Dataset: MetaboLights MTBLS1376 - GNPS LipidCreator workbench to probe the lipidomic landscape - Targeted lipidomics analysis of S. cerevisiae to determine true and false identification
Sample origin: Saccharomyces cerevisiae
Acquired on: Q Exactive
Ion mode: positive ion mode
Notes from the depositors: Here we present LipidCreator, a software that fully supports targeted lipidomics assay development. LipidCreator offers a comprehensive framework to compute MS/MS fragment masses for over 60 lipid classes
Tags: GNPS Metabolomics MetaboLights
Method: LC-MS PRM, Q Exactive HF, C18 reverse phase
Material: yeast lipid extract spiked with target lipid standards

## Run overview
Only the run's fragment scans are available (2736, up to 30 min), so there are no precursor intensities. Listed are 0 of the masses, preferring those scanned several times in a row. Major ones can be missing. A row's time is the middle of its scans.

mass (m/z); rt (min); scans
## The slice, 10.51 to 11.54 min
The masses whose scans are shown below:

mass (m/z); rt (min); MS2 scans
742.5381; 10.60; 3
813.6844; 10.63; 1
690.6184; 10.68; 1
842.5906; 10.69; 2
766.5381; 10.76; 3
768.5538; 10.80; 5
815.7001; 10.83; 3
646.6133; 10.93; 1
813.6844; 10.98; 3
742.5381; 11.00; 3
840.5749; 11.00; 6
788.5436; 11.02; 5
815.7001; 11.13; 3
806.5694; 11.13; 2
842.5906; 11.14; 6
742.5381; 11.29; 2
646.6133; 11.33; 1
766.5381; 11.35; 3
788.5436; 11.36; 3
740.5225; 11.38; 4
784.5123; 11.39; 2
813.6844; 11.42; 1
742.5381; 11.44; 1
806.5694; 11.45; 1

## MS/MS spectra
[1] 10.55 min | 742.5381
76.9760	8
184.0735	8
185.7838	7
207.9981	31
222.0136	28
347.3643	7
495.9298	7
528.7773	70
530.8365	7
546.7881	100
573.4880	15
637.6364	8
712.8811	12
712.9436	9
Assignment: Ion formula probably C41H77NO8P+. Some main peaks are unassigned, so the spectrum may be mixed.

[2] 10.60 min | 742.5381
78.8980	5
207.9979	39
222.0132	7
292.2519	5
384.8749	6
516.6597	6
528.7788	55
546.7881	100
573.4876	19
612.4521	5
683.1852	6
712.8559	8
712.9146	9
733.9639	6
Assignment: Ion formula probably C41H77NO8P+. Some main peaks are unassigned, so the spectrum may be mixed.

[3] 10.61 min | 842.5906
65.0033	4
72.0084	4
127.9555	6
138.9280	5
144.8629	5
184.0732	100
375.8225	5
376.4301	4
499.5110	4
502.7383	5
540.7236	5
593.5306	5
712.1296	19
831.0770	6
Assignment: Ion formula probably C46H85NO10P+.
Peaks: 593.5306 = C41H69O2+ | 184.0732 = C5H15NO4P+ | 72.0084 = C2H2NO2+

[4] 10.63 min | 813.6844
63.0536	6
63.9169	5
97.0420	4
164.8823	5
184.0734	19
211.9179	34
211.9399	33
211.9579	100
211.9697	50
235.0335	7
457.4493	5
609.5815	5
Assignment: Ion formula probably C47H94N2O6P+. This scan alone may not settle the call. Some main peaks are unassigned, so the spectrum may be mixed.

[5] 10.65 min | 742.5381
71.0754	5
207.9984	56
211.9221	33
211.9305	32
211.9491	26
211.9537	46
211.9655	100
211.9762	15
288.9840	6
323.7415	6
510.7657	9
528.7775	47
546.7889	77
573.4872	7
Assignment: Ion formula probably C41H77NO8P+. This spectrum alone may not be enough to confirm it. Some main peaks are unassigned, so the spectrum may be mixed.

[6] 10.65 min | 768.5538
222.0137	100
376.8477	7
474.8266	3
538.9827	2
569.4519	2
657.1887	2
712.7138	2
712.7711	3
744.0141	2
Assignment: Ion formula probably C43H79NO8P+.

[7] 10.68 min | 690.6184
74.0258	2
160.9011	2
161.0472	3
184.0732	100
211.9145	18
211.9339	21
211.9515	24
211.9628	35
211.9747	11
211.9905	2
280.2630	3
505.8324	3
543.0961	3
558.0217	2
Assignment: Reads as inorganic or metal-containing ion.

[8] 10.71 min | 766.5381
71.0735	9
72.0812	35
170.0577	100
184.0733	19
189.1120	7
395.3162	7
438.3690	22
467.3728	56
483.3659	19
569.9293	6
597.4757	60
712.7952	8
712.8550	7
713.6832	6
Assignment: [M+H]+ of C43H76NO8P; a weak lead is CCC=CCC=CCC=CCC=CCCCCC(=O)OC(COC(=O)CCCCCCCC=CCCCCCCCC)COP(=O)(O)OCCN(C)C or something close to it. Likely class: Glycerophospholipids.
Peaks: 597.4757 = C38H63NO4+• | 467.3728 = C28H51O5+ | 395.3162 = C24H43O4+ | 189.1120 = C9H17O4+ | 184.0733 = C5H15NO4P+ | 170.0577 = C4H13NO4P+ | 72.0812 = C4H10N+

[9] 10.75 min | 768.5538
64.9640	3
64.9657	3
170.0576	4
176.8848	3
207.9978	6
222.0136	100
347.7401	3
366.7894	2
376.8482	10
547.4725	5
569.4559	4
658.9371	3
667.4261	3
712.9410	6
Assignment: Ion formula probably C43H79NO8P+. Some main peaks are unassigned, so the spectrum may be mixed.

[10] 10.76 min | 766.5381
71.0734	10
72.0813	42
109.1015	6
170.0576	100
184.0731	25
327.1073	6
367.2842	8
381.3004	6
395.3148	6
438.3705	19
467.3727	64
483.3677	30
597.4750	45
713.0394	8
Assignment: [M+H]+ of C43H76NO8P; a weak lead is CCC=CCC=CCC=CCC=CCCCCC(=O)OC(COC(=O)CCCCCCCC=CCCCCCCCC)COP(=O)(O)OCCN(C)C or something close to it. Likely class: Glycerophospholipids.
Peaks: 467.3727 = C28H51O5+ | 438.3705 = C23H53NO4P+ | 395.3148 = C24H43O4+ | 381.3004 = C23H41O4+ | 367.2842 = C22H39O4+ | 184.0731 = C5H15NO4P+ | 170.0576 = C4H13NO4P+ | 109.1015 = C8H13+ | 72.0813 = C4H10N+

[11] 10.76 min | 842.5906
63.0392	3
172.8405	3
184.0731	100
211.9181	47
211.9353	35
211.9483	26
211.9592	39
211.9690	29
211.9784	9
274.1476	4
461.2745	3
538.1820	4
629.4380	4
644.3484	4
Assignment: Ion formula probably C46H85NO10P+. This scan alone may not settle the call.
Peaks: 184.0731 = C5H15NO4P+

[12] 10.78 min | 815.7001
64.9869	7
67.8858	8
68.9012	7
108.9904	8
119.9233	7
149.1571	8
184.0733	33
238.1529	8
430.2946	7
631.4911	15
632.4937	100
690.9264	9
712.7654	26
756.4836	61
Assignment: Composition C47H96N2O6P+; not identified further.

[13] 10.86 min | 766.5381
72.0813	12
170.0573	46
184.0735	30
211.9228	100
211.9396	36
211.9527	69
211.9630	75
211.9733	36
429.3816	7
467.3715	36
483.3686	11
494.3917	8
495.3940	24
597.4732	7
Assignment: Likely formula C43H76NO8P ([M+H]+, ion C43H77NO8P+). Some main peaks are unassigned, so the spectrum may be mixed.

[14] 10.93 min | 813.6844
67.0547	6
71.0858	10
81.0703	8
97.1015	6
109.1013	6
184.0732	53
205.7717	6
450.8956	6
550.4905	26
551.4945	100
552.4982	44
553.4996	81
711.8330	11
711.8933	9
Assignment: sphingomyelin; SM 42:2;O2; C47H93N2O6P; [M+H]+. Sum composition; the individual chains are not resolved.
Peaks: 184.0732 = C5H15NO4P+ | 109.1013 = C8H13+ | 97.1015 = C7H13+ | 81.0703 = C6H9+ | 71.0858 = C5H11+ | 67.0547 = C5H7+

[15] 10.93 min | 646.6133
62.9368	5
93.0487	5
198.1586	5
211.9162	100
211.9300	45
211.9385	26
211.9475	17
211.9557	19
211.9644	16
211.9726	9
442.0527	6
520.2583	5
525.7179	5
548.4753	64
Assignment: Reads as inorganic or metal-containing ion.

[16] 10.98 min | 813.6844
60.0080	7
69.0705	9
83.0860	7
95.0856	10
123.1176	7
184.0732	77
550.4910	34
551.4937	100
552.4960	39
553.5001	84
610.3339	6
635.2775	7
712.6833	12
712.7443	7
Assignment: SM 42:2;O2, C47H93N2O6P, [M+H]+; sphingomyelin by its class-specific fragments.
Peaks: 184.0732 = C5H15NO4P+ | 123.1176 = C9H15+ | 95.0856 = C7H11+ | 83.0860 = C6H11+ | 69.0705 = C5H9+ | 60.0080 = CH2NO2+

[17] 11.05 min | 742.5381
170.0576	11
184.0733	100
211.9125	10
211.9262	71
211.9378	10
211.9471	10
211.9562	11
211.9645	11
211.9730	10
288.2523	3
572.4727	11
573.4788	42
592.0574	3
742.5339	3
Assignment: Composition C41H77NO8P+; not identified further. Likely class: Glycerophospholipids.
Peaks: 742.5339 = C41H77NO8P+ (precursor) | 184.0733 = C5H15NO4P+ | 170.0576 = C4H13NO4P+

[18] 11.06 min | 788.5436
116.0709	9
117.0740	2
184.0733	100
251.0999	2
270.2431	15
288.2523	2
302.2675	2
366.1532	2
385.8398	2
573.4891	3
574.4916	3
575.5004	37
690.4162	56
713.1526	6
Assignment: Likely formula C42H78NO10P ([M+H]+, ion C42H79NO10P+). Likely class: Glycerophospholipids. This scan alone may not settle the call.
Possible structures for C42H78NO10P [M+H]+ (probability): CCCCCC=CCC=CCCCCCCCC(=O)OC(COC(=O)CCCCCCCCCCCCCCC)COP(=O)(O)OCCNC(C)C(=O)O (28%) | none of these (72%)
Peaks: 270.2431 = C16H32NO2+ | 184.0733 = C5H15NO4P+ | 116.0709 = C5H10NO2+

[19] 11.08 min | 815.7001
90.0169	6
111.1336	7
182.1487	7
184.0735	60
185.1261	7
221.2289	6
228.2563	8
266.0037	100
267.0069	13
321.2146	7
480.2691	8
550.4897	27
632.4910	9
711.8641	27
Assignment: Level 3: SM 42:1;O2 | C47H95N2O6P | [M+H]+. Sum composition; the individual chains are not resolved.
Peaks: 184.0735 = C5H15NO4P+

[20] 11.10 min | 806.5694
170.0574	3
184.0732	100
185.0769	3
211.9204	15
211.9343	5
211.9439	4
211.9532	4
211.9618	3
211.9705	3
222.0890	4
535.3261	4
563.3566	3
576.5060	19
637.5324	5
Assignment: phosphatidylcholine; PC 38:6; C46H80NO8P; [M+H]+. Sum composition; the individual chains are not resolved.
Peaks: 637.5324 = C39H74O4P+ | 184.0732 = C5H15NO4P+

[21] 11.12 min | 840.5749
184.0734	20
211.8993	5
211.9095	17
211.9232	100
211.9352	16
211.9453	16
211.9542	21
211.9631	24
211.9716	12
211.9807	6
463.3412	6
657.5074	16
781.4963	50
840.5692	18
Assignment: Ion formula probably C46H83NO10P+. Some main peaks are unassigned, so the spectrum may be mixed.

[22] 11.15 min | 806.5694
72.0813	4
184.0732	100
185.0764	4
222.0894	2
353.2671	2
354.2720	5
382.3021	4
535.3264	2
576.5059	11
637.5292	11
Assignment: Level 3: PC 38:6 | C46H80NO8P | [M+H]+.
Peaks: 184.0732 = C5H15NO4P+ | 72.0813 = C4H10N+

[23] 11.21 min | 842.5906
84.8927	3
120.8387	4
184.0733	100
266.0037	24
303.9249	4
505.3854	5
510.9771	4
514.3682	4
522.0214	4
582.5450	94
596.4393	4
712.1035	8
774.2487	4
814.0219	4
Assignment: Ion formula probably C46H85NO10P+. This scan alone may not settle the call.
Peaks: 582.5450 = C36H72NO4+ | 184.0733 = C5H15NO4P+

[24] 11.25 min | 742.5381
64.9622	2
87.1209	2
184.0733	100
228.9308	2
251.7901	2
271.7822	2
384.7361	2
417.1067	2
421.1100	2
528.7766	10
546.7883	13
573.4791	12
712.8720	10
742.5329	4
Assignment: Composition C41H77NO8P+; not identified further. Likely class: Glycerophospholipids.
Peaks: 742.5329 = C41H77NO8P+ (precursor) | 184.0733 = C5H15NO4P+

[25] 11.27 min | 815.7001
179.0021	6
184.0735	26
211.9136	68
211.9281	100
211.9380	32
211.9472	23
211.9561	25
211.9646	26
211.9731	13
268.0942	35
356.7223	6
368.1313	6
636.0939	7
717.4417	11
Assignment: Composition C47H96N2O6P+; not identified further. Some main peaks are unassigned, so the spectrum may be mixed.

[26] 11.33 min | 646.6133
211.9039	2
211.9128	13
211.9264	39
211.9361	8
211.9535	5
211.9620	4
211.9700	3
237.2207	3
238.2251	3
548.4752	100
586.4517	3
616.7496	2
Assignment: Reads as inorganic or metal-containing ion.

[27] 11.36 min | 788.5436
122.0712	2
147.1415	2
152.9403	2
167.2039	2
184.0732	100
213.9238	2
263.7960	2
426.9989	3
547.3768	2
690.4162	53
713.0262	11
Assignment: Ion formula probably C42H79NO10P+.
Peaks: 184.0732 = C5H15NO4P+

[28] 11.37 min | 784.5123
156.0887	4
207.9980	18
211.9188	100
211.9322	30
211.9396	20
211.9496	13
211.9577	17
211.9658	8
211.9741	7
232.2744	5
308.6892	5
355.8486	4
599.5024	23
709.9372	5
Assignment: Ion formula probably C42H75NO10P+. Some main peaks are unassigned, so the spectrum may be mixed.

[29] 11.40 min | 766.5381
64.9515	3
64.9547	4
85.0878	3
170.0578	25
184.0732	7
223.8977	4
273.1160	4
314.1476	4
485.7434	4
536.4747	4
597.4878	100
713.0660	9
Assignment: [M+H]+ of C43H76NO8P; a weak lead is CCC=CCC=CCC=CCCCCCCCC(=O)OC(COC(=O)CCCCCCCC=CCC=CCCCCC)COP(=O)(O)OCCN(C)C or something close to it. Likely class: Glycerophospholipids.
Peaks: 597.4878 = C39H65O4+ | 184.0732 = C5H15NO4P+ | 170.0578 = C4H13NO4P+

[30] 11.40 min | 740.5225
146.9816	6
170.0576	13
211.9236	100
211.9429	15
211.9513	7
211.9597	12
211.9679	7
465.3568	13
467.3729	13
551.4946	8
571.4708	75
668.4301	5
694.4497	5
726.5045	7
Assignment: Composition C41H75NO8P+; not identified further.

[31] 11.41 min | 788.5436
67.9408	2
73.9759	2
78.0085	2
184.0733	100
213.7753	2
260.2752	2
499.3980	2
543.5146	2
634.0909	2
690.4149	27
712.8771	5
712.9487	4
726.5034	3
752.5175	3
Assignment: Ion formula probably C42H79NO10P+. This scan alone may not settle the call.
Peaks: 184.0733 = C5H15NO4P+

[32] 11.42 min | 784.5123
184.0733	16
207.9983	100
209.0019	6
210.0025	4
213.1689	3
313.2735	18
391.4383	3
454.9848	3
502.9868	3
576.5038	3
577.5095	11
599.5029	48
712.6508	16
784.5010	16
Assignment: PS 36:4, C42H74NO10P, [M+H]+; phosphatidylserine by its class-specific fragments. Sum composition; the individual chains are not resolved.
Peaks: 599.5029 = C39H67O4+ | 313.2735 = C19H37O3+

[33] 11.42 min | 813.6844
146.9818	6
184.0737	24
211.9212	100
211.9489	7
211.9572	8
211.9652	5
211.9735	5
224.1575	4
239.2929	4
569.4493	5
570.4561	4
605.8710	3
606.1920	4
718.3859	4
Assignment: Composition C47H94N2O6P+; not identified further. Some main peaks are unassigned, so the spectrum may be mixed.

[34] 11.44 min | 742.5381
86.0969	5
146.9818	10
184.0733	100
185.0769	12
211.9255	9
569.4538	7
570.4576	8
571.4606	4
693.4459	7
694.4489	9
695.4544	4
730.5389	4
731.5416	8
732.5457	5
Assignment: Ion formula probably C41H77NO8P+.
Peaks: 569.4538 = C30H66O7P+ | 184.0733 = C5H15NO4P+ | 86.0969 = C5H12N+

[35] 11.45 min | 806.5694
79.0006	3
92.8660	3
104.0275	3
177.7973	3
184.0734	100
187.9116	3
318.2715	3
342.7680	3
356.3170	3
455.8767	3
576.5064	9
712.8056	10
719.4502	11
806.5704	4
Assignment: Fragments are those of a phosphatidylcholine. Mass fits PC 38:6, C46H80NO8P, as [M+H]+.
Peaks: 806.5704 = C46H81NO8P+ (precursor) | 184.0734 = C5H15NO4P+

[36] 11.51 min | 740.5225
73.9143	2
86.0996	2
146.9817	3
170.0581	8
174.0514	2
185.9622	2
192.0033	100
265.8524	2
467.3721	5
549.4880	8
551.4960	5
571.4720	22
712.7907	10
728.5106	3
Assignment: Ion formula probably C41H75NO8P+.
Peaks: 571.4720 = C37H63O4+ | 549.4880 = C35H65O4+ | 170.0581 = C4H13NO4P+

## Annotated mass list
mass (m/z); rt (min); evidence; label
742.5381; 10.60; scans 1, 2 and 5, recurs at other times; tentatively C41H77NO8P+ (the spectrum may be mixed) (perhaps background, or a peak's tail)
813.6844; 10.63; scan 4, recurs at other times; tentatively C47H94N2O6P+ (the spectrum may be mixed) (perhaps background, or a peak's tail)
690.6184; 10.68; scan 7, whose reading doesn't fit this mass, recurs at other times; unknown (perhaps background, or a peak's tail)
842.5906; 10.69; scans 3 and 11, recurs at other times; tentatively C46H85NO10P+ (perhaps background, or a peak's tail)
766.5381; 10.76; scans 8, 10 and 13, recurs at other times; tentatively CCC=CCC=CCC=CCC=CCCCCC(=O)OC(COC(=O)CCCCCCCC=CCCCCCCCC)COP(=O)(O)OCCN(C)C or an isomer, C43H76NO8P [M+H]+ (perhaps background, or a peak's tail)
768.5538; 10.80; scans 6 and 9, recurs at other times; tentatively C43H79NO8P+ (perhaps background, or a peak's tail)
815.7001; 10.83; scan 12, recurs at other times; probably C47H96N2O6P+ (perhaps background, or a peak's tail)
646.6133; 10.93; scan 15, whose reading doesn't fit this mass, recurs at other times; unknown (perhaps background, or a peak's tail)
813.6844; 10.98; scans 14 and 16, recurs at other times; SM 42:2;O2, C47H93N2O6P [M+H]+ (perhaps background, or a peak's tail)
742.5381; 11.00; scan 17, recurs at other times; C41H77NO8P+ (perhaps background, or a peak's tail)
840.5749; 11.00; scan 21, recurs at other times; tentatively C46H83NO10P+ (the spectrum may be mixed) (perhaps background, or a peak's tail)
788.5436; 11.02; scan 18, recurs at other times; probably C42H78NO10P [M+H]+ (perhaps background, or a peak's tail)
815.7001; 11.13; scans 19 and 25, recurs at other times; SM 42:1;O2, C47H95N2O6P [M+H]+ (perhaps background, or a peak's tail)
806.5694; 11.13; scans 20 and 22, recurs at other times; PC 38:6, C46H80NO8P [M+H]+ (perhaps background, or a peak's tail)
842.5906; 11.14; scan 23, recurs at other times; tentatively C46H85NO10P+ (perhaps background, or a peak's tail)
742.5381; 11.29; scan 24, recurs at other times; C41H77NO8P+ (perhaps background, or a peak's tail)
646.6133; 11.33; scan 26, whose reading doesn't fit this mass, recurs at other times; unknown (perhaps background, or a peak's tail)
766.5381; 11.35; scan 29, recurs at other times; tentatively CCC=CCC=CCC=CCCCCCCCC(=O)OC(COC(=O)CCCCCCCC=CCC=CCCCCC)COP(=O)(O)OCCN(C)C or an isomer, C43H76NO8P [M+H]+ (perhaps background, or a peak's tail)
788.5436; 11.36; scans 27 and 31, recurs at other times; tentatively C42H79NO10P+ (perhaps background, or a peak's tail)
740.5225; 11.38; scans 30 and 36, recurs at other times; probably C41H75NO8P+ (perhaps background, or a peak's tail)
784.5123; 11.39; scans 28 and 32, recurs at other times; PS 36:4, C42H74NO10P [M+H]+ (perhaps background, or a peak's tail)
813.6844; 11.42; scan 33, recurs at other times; probably C47H94N2O6P+ (the spectrum may be mixed) (perhaps background, or a peak's tail)
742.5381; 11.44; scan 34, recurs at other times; tentatively C41H77NO8P+ (perhaps background, or a peak's tail)
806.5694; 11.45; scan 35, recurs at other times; PC 38:6, C46H80NO8P [M+H]+ (perhaps background, or a peak's tail)